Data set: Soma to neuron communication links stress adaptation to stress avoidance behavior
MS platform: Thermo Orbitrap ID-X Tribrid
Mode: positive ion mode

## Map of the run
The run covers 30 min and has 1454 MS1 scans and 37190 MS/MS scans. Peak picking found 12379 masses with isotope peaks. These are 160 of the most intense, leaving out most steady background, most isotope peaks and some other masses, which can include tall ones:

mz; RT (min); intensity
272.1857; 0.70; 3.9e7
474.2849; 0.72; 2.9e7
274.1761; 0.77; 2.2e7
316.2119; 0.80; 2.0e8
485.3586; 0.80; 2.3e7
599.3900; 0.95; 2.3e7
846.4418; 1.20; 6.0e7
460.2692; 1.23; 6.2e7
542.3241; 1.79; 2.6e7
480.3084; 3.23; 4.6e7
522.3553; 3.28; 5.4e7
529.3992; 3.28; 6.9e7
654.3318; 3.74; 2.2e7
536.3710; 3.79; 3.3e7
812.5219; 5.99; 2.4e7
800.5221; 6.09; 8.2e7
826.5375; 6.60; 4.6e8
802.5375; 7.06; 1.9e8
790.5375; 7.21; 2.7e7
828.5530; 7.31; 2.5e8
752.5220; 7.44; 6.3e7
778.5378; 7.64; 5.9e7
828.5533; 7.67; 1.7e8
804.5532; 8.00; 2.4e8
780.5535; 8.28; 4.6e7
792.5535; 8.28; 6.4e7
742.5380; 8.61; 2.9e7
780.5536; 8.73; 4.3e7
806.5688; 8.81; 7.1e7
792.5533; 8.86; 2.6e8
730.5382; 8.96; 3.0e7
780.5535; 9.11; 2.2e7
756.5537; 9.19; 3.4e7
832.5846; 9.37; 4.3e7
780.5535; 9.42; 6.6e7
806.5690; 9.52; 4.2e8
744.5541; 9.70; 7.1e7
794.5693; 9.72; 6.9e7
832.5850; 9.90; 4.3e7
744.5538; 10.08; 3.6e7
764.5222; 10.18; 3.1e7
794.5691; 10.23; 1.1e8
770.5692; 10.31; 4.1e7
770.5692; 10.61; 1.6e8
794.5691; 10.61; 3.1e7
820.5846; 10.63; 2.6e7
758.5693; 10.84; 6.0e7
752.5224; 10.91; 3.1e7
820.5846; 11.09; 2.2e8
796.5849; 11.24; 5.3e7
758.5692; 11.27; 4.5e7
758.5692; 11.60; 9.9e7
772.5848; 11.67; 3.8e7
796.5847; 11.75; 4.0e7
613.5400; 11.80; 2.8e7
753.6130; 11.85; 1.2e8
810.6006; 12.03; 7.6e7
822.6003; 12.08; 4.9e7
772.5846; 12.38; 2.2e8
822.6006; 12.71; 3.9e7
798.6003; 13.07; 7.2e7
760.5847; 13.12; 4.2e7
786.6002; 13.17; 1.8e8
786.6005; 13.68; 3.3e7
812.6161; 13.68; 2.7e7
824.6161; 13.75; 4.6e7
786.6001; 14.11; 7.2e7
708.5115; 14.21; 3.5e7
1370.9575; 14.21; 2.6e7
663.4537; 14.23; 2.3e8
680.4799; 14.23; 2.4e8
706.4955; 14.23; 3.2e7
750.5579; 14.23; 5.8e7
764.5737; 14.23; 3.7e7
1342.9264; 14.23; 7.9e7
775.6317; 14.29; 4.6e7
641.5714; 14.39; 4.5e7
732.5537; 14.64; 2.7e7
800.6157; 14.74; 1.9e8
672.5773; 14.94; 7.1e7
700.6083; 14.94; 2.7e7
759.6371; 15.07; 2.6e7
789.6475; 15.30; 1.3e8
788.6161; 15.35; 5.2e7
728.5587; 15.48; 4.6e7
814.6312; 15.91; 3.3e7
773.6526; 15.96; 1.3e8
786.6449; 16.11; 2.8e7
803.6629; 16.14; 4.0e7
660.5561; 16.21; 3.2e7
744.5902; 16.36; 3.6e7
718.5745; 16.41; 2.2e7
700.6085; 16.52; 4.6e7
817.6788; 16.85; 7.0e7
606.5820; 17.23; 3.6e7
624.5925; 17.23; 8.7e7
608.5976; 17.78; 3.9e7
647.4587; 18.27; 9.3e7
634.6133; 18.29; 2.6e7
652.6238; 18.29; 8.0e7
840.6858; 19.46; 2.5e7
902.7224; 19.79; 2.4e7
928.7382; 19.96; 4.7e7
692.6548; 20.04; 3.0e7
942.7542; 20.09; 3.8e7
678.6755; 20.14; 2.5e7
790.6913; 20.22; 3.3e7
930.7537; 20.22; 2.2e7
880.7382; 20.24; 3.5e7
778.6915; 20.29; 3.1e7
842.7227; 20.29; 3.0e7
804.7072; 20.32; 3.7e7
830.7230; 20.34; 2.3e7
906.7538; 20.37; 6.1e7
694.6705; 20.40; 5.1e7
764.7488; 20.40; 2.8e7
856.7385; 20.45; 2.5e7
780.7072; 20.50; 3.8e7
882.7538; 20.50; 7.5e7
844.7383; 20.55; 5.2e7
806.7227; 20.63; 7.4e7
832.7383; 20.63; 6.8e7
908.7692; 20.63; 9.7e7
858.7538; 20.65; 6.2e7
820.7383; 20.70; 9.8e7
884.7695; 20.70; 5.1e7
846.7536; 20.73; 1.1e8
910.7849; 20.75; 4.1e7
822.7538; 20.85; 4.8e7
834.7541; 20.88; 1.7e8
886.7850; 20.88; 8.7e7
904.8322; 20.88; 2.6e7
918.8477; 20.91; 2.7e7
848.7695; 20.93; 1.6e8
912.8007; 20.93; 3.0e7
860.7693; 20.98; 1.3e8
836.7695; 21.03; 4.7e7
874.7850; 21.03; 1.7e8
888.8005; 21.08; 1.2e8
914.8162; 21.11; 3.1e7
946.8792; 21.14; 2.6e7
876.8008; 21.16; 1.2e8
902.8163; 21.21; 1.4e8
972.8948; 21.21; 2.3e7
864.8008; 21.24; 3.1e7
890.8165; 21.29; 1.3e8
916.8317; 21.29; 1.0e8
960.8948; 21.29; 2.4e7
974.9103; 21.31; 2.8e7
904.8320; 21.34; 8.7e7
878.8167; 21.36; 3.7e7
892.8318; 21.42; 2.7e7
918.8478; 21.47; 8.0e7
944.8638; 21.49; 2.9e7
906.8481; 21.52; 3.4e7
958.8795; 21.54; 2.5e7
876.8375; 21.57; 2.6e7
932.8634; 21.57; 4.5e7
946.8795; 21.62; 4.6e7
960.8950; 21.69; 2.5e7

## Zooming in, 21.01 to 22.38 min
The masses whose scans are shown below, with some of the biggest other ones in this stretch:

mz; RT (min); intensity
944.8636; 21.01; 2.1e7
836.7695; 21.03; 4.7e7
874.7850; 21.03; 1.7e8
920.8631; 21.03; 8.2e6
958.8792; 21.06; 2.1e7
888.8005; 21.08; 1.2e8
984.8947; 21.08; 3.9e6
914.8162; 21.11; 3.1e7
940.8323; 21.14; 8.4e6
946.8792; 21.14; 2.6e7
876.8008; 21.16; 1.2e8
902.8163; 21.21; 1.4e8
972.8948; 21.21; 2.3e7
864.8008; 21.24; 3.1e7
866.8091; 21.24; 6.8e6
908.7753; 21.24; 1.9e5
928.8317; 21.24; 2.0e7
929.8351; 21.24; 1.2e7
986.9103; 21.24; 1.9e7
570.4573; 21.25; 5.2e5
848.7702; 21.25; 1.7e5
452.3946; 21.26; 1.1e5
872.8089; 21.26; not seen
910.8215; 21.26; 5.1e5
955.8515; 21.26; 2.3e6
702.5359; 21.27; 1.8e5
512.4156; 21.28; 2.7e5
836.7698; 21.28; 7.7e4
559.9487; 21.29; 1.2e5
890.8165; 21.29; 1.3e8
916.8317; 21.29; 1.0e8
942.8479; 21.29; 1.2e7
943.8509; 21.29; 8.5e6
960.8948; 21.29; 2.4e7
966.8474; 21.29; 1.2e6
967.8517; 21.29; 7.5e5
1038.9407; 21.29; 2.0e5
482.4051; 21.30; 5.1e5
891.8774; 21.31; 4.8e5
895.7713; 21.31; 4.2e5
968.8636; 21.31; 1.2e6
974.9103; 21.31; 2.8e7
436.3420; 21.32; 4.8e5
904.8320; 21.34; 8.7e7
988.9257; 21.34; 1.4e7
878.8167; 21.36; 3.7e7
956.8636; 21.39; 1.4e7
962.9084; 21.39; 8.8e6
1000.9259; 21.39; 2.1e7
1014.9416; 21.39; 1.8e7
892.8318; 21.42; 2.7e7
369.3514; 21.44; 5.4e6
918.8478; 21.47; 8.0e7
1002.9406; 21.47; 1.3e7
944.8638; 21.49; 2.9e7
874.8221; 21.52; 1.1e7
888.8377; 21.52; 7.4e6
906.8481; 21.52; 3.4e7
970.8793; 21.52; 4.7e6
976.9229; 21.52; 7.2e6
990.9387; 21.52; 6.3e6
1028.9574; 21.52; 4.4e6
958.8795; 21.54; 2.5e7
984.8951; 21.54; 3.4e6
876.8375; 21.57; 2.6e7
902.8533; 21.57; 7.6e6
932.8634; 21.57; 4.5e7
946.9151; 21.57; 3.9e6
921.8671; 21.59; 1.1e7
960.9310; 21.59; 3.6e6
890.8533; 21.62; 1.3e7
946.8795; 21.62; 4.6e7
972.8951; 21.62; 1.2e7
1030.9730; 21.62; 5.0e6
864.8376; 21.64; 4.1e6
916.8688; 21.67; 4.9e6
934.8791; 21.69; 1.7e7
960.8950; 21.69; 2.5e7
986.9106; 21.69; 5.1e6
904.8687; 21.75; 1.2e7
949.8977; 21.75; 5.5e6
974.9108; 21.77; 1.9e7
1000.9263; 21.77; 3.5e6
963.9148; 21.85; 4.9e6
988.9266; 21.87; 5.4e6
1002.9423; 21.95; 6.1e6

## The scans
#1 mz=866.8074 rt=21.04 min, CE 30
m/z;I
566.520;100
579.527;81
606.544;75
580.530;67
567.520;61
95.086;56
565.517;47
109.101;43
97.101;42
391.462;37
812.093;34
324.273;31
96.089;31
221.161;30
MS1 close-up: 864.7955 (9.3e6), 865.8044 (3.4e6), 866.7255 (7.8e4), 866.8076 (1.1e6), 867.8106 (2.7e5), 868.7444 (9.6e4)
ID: Tentative composition C54H106NO6+. Class: Glycerolipids. The selected precursor is its M+2 isotope peak.

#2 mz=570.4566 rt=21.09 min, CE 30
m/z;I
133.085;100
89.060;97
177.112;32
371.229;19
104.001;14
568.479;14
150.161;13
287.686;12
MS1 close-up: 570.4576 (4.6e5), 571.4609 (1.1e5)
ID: C29H64NO9+; most likely C29H60O9 as [M+NH4]+. No structure assigned. Class: Organooxygen compounds.
Ranked candidates for C29H60O9 [M+NH4]+:
CCCCCCCCCCCC(C)OCCOCCOCCOCCOCCOCCOCCOCCO: 0.26
CCCCCCCCCCCCCOCCOCCOCCOCCOCCOCCOCCOCCO: 0.14
CCCCCCCCCCC(CC)OCCOCCOCCOCCOCCOCCOCCOCCO (in silico): 0.04
CCCCCCC(CCCCCC)OCCOCCOCCOCCOCCOCCOCCOCCO (in silico): 0.03
something else: 0.53
Peak formulas, by exact mass:
89.060 C4H9O2+
133.085 C6H13O3+
177.112 C8H17O4+

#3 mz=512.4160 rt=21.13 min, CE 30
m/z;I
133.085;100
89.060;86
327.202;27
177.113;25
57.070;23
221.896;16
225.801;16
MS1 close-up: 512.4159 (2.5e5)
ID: C26H58NO8+; most likely C26H54O8 as [M+NH4]+. No structure assigned. Class: Organooxygen compounds.
Peak formulas, by exact mass:
57.070 C4H9+
89.060 C4H9O2+
133.085 C6H13O3+

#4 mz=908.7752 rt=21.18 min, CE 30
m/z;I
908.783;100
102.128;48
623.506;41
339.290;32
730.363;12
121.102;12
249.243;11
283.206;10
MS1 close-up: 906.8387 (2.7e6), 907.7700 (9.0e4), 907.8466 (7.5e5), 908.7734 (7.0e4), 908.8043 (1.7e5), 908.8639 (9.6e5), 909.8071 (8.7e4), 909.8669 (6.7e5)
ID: Composition C57H104NaO6+; not identified further. The selected precursor is its M+1 isotope peak. The spectrum may be mixed.

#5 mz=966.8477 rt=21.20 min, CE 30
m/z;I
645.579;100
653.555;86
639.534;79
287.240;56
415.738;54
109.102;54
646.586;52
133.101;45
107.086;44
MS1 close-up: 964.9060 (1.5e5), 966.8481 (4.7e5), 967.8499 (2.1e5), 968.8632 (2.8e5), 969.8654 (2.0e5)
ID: Tentative composition C62H112NO6+.
Peak formulas, by exact mass:
107.086 C8H11+
109.102 C8H13+
133.101 C10H13+
639.534 C42H71O4+
645.579 C42H77O4+

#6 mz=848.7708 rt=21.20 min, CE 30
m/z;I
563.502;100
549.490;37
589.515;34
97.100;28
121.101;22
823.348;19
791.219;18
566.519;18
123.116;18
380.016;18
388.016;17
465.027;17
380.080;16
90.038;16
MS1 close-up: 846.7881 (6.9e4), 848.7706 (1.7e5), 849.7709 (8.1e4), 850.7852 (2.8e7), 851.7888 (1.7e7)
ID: Tentative composition C53H102NO6+.

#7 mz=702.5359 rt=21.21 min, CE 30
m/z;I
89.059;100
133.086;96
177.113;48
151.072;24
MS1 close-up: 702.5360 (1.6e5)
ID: C35H76NO12+; most likely C35H72O12 as [M+NH4]+. No structure assigned. Class: Organooxygen compounds.
Ranked candidates for C35H72O12 [M+NH4]+:
CCCCCCCCCCCCCOCCOCCOCCOCCOCCOCCOCCOCCOCCOCCOCCO: 0.49
CC(C)CCCCCCCCCCOCCOCCOCCOCCOCCOCCOCCOCCOCCOCCOCCO: 0.03
something else: 0.48
Peak formulas, by exact mass:
89.059 C4H9O2+
133.086 C6H13O3+
177.113 C8H17O4+

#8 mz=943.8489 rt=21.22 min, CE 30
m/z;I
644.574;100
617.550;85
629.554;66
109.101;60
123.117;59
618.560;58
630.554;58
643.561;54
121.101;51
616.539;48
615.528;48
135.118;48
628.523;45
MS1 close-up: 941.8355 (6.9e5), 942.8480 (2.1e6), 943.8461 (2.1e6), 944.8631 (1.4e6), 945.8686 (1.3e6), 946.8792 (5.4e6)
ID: Composition C60H112NO6+; not identified further. The selected precursor is its M+1 isotope peak.

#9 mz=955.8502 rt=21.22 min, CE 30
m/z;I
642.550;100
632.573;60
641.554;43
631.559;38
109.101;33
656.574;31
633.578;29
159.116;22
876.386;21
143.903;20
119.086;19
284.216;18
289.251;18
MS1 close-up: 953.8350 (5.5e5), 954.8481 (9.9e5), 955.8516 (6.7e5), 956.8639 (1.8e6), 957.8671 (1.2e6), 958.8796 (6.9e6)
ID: Tentative composition C61H112NO6+. The selected precursor is its M+1 isotope peak.

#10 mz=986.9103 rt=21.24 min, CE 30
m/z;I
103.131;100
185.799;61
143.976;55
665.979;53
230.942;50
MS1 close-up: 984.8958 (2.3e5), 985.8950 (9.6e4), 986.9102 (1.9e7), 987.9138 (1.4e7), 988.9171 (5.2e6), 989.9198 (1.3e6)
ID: Tentative composition C63H120NO6+. Some main peaks are unassigned, so the spectrum may be mixed.

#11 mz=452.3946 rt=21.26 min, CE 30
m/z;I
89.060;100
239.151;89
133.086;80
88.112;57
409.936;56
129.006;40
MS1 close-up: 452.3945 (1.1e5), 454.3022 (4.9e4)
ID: Tentative composition C24H54NO6+. Class: Organooxygen compounds.

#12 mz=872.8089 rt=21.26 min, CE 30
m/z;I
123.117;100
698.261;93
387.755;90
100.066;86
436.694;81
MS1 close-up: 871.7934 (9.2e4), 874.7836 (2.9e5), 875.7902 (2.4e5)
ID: Tentative composition C56H106NO5+. This scan alone may not settle the call. Some main peaks are unassigned, so the spectrum may be mixed.

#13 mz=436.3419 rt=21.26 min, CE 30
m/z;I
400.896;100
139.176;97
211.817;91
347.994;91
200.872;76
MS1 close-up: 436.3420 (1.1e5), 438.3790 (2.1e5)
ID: Tentative composition C26H46NO4+. This scan alone may not settle the call. Some main peaks are unassigned, so the spectrum may be mixed.

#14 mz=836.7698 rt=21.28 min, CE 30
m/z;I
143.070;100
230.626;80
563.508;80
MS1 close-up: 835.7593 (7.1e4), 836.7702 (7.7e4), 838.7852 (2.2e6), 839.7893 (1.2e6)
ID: Composition C52H102NO6+; not identified further. This scan alone may not settle the call.

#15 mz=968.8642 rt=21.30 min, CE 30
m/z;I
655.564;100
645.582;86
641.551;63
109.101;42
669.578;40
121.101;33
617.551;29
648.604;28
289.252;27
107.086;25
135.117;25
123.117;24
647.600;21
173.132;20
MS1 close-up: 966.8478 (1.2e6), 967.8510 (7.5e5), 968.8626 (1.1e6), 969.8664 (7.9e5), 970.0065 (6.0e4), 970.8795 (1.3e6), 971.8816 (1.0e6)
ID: Composition C62H114NO6+; not identified further. Class: Glycerolipids.
Peak formulas, by exact mass:
107.086 C8H11+
109.101 C8H13+
121.101 C9H13+
123.117 C9H15+
135.117 C10H15+
173.132 C13H17+
289.252 C20H33O+
641.551 C42H73O4+
645.582 C42H77O4+
647.600 C45H77NO+•
655.564 C43H75O4+
669.578 C44H77O4+

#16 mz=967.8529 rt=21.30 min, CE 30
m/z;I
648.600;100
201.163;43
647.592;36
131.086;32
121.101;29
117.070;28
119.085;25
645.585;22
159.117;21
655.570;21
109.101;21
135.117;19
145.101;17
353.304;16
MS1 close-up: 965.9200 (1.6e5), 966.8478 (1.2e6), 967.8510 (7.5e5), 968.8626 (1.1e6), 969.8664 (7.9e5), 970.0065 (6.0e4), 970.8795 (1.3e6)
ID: Tentative composition C62H112NO6+. The selected precursor is its M+1 isotope peak.

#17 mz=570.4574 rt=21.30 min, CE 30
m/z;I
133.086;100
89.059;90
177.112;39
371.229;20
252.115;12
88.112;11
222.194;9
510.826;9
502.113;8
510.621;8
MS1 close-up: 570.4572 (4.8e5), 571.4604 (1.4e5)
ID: C29H64NO9+; most likely C29H60O9 as [M+NH4]+. No structure assigned. Class: Organooxygen compounds.
Ranked candidates for C29H60O9 [M+NH4]+:
CCCCCCCCCCCC(C)OCCOCCOCCOCCOCCOCCOCCOCCO: 0.26
CCCCCCCCCCCCCOCCOCCOCCOCCOCCOCCOCCOCCO: 0.14
CCCCCCCCCCC(CC)OCCOCCOCCOCCOCCOCCOCCOCCO (in silico): 0.04
CCCCCCC(CCCCCC)OCCOCCOCCOCCOCCOCCOCCOCCO (in silico): 0.03
something else: 0.53
Peak formulas, by exact mass:
89.059 C4H9O2+
133.086 C6H13O3+
177.112 C8H17O4+

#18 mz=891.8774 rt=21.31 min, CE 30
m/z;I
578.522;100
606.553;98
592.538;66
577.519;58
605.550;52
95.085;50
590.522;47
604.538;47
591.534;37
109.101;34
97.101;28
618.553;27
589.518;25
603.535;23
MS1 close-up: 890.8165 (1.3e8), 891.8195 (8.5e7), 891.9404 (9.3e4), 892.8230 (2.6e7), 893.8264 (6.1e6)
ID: Low-mass fragments fit 109.101 C8H13+, 97.101 C7H13+, 95.085 C7H11+. No formula scored well. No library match. The spectrum may be mixed.

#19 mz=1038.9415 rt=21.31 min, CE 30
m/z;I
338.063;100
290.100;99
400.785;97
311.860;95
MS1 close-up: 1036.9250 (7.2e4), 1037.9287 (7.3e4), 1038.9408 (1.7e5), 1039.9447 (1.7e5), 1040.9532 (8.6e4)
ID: Tentative composition C67H124NO6+. This scan alone may not settle the call.

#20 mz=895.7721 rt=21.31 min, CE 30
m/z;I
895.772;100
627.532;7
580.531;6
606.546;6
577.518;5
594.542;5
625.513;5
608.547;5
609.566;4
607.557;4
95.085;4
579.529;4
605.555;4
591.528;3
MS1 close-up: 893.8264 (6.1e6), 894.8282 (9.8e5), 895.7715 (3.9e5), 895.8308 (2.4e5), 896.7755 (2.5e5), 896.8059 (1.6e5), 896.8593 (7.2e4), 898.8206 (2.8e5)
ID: Composition C56H104NaO6+; not identified further. This scan alone may not settle the call.

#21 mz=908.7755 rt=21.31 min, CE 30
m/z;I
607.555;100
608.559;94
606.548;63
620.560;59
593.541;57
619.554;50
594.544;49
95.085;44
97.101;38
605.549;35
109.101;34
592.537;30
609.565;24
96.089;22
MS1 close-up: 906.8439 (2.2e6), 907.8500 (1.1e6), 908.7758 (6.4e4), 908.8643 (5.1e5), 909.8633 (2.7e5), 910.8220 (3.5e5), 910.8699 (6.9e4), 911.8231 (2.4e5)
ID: Tentative composition C57H104NaO6+. The selected precursor is its M+1 isotope peak. The spectrum may be mixed.

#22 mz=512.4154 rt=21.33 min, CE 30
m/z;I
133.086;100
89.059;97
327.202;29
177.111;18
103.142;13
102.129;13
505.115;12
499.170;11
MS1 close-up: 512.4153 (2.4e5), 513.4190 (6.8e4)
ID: C26H58NO8+; most likely C26H54O8 as [M+NH4]+. No structure assigned. Class: Organooxygen compounds.
Peak formulas, by exact mass:
89.059 C4H9O2+
133.086 C6H13O3+
177.111 C8H17O4+
327.202 C14H31O8+

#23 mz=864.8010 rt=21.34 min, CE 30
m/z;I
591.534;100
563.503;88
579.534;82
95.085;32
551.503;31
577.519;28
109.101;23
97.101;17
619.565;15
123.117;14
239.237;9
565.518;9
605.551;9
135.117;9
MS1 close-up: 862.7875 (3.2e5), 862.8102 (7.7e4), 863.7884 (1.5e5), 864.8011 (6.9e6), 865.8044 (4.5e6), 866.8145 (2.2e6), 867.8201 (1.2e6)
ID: Lipid: TG 51:1 (C54H102O6, [M+NH4]+). Sum composition; the individual chains are not resolved.
Peak formulas, by exact mass:
95.085 C7H11+
97.101 C7H13+
109.101 C8H13+
123.117 C9H15+
135.117 C10H15+
239.237 C16H31O+
551.503 C35H67O4+
563.503 C36H67O4+
565.518 C36H69O4+
577.519 C37H69O4+
579.534 C37H71O4+
591.534 C38H71O4+
605.551 C39H73O4+
619.565 C40H75O4+

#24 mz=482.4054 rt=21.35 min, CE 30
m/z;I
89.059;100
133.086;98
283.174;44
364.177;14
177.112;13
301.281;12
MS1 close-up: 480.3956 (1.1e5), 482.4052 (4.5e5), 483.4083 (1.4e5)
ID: C25H56NO7+; most likely C25H52O7 as [M+NH4]+. No structure assigned. Class: Organooxygen compounds.
Ranked candidates for C25H52O7 [M+NH4]+:
CCCCCCCCCCCCCOCCOCCOCCOCCOCCOCCO: 0.28
CCCCCCCCCCCC(C)OCCOCCOCCOCCOCCOCCO (in silico): 0.06
something else: 0.66
Peak formulas, by exact mass:
283.174 C12H27O7+

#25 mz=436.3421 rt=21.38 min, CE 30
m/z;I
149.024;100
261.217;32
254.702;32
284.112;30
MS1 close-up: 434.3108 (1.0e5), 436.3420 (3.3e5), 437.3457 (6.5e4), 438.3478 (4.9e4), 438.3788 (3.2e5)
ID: Tentative composition C26H46NO4+. Class: Benzene and substituted derivatives.
Peak formulas, by exact mass:
149.024 C8H5O3+

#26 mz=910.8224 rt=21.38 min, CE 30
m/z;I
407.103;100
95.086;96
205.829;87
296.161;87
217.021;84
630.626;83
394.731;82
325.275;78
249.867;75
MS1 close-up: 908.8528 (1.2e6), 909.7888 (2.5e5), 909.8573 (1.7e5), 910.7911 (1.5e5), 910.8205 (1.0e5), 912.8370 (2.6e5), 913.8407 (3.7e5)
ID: Tentative composition C59H108NO5+. This ion alone may not settle the call. The spectrum may be mixed.

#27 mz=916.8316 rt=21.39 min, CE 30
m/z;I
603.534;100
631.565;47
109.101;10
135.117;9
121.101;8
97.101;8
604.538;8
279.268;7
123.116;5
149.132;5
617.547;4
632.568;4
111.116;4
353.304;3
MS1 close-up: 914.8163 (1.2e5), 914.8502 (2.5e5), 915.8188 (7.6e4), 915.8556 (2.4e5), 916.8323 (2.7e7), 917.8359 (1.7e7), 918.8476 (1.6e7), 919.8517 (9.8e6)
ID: triacylglycerol; TG 55:3; C58H106O6; [M+NH4]+.
Peak formulas, by exact mass:
97.101 C7H13+
109.101 C8H13+
121.101 C9H13+
123.116 C9H15+
135.117 C10H15+
149.132 C11H17+
279.268 C19H35O+
603.534 C39H71O4+
631.565 C41H75O4+

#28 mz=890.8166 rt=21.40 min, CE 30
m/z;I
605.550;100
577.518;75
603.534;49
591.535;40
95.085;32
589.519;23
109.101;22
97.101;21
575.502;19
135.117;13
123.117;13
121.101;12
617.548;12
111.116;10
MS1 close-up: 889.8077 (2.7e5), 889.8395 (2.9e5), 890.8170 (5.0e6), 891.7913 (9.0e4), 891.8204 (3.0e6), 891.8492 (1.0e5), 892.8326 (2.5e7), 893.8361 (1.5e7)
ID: [M+NH4]+ of TG 53:2, C56H104O6 (rule-based lipid annotation). Sum composition; the individual chains are not resolved.
Peak formulas, by exact mass:
95.085 C7H11+
97.101 C7H13+
109.101 C8H13+
111.116 C8H15+
121.101 C9H13+
123.117 C9H15+
135.117 C10H15+
575.502 C37H67O4+
577.518 C37H69O4+
589.519 C38H69O4+
591.535 C38H71O4+
603.534 C39H71O4+
605.550 C39H73O4+
617.548 C40H73O4+

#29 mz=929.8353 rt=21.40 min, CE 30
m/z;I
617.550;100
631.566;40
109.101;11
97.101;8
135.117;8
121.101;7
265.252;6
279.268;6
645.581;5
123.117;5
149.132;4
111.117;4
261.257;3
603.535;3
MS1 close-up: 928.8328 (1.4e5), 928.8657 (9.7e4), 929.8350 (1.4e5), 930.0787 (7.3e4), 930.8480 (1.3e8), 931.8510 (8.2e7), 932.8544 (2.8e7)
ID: Tentative composition C59H110NO6+.

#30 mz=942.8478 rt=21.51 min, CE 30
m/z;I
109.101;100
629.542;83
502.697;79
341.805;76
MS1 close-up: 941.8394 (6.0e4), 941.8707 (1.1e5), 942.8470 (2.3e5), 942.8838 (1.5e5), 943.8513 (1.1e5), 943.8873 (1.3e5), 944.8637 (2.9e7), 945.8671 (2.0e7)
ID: Tentative composition C60H112NO6+.

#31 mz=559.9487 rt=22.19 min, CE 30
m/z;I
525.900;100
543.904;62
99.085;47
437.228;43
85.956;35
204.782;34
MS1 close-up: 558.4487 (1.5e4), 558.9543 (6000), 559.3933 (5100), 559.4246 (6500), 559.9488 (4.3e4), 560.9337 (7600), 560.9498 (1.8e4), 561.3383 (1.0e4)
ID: Likely inorganic or metal-containing ion.

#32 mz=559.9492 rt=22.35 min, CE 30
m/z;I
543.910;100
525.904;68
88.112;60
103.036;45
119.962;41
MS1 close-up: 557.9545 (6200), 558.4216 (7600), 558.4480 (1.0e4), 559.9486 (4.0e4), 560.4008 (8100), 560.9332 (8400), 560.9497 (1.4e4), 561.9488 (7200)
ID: Likely inorganic or metal-containing ion.

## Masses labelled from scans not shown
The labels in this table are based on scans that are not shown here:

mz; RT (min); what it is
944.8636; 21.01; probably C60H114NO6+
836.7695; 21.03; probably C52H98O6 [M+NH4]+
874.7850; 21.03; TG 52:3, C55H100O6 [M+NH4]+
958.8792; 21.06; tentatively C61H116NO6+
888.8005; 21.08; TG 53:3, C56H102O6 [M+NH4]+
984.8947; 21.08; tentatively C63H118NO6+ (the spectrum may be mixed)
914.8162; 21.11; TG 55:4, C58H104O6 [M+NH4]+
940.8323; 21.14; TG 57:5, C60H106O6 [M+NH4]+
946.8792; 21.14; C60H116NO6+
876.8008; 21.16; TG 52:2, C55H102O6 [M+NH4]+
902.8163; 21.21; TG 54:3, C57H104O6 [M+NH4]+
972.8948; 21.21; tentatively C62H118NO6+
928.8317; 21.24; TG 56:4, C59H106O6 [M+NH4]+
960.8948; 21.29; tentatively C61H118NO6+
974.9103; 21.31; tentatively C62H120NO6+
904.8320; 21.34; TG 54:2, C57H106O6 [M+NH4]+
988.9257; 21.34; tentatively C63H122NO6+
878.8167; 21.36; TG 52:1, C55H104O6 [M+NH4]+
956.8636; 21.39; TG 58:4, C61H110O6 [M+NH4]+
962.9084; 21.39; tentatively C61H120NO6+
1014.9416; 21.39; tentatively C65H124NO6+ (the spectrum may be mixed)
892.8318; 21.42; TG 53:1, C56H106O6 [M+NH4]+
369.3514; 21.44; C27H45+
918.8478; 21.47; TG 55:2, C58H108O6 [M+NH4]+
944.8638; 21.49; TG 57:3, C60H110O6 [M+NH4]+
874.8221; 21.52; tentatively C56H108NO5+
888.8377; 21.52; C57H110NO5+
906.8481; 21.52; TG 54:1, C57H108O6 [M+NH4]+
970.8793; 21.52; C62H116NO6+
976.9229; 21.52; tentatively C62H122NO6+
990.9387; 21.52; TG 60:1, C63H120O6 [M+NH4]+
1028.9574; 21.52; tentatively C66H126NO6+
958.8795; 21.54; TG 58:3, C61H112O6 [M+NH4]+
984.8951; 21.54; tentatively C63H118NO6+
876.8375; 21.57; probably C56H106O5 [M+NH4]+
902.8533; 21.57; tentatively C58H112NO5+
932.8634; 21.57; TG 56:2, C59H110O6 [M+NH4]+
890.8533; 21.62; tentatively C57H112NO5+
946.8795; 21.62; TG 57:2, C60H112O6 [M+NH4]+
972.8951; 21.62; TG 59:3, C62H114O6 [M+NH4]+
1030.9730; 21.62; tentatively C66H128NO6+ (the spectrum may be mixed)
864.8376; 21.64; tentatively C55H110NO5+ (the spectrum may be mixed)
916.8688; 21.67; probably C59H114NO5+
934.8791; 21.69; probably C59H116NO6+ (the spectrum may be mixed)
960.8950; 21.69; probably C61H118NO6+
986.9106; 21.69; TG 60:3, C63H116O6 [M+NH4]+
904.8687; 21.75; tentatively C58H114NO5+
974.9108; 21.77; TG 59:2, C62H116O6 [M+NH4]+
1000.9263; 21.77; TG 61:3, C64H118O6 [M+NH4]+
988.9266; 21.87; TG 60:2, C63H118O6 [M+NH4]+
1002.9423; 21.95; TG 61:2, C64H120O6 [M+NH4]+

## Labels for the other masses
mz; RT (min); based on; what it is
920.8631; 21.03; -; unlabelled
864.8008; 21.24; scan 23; TG 51:1, C54H102O6 [M+NH4]+
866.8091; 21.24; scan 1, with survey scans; probably an isotope peak of 864.8008
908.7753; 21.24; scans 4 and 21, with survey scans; probably an isotope peak of 907.7707
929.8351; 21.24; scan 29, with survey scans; probably an isotope peak of 928.8317
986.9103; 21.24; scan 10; tentatively C63H120NO6+ (the spectrum may be mixed)
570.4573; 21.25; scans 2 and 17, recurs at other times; probably C29H60O9 [M+NH4]+ (perhaps background, or a peak's tail)
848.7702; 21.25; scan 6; tentatively C53H102NO6+
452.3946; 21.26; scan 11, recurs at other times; tentatively C24H54NO6+ (perhaps background, or a peak's tail)
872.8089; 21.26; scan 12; tentatively C56H106NO5+ (the spectrum may be mixed) (not in the survey scan, so doubtful)
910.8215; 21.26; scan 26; tentatively C59H108NO5+ (the spectrum may be mixed)
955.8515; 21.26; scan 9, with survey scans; probably an isotope peak of 954.8480
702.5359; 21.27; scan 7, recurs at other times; probably C35H72O12 [M+NH4]+ (perhaps background, or a peak's tail)
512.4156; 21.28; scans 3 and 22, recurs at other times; probably C26H54O8 [M+NH4]+ (perhaps background, or a peak's tail)
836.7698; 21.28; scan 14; probably C52H102NO6+
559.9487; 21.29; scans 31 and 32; probably an inorganic or metal-containing ion
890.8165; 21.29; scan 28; TG 53:2, C56H104O6 [M+NH4]+
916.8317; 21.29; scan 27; TG 55:3, C58H106O6 [M+NH4]+
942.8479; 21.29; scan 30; tentatively C60H112NO6+
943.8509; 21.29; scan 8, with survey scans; probably an isotope peak of 942.8479
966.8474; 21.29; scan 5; tentatively C62H112NO6+
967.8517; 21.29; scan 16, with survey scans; probably an isotope peak of 966.8474
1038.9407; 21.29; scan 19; tentatively C67H124NO6+
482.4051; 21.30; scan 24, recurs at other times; probably C25H52O7 [M+NH4]+ (perhaps background, or a peak's tail)
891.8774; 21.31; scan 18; unlabelled
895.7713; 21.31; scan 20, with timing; probably [M+Na]+ of the molecule that gives 890.8165 (TG 53:2)
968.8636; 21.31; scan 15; C62H114NO6+
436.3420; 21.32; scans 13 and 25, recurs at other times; tentatively C26H46NO4+ (the spectrum may be mixed) (perhaps background, or a peak's tail)
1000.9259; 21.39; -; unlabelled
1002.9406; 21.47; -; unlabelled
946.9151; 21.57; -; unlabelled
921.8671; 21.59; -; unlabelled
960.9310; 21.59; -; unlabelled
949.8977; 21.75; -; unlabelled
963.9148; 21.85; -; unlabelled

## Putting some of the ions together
- At 21.29 min, 2 masses probably come from one molecule, TG 53:2 (C56H104O6): 890.8165 [M+NH4]+ and 895.7713 [M+Na]+.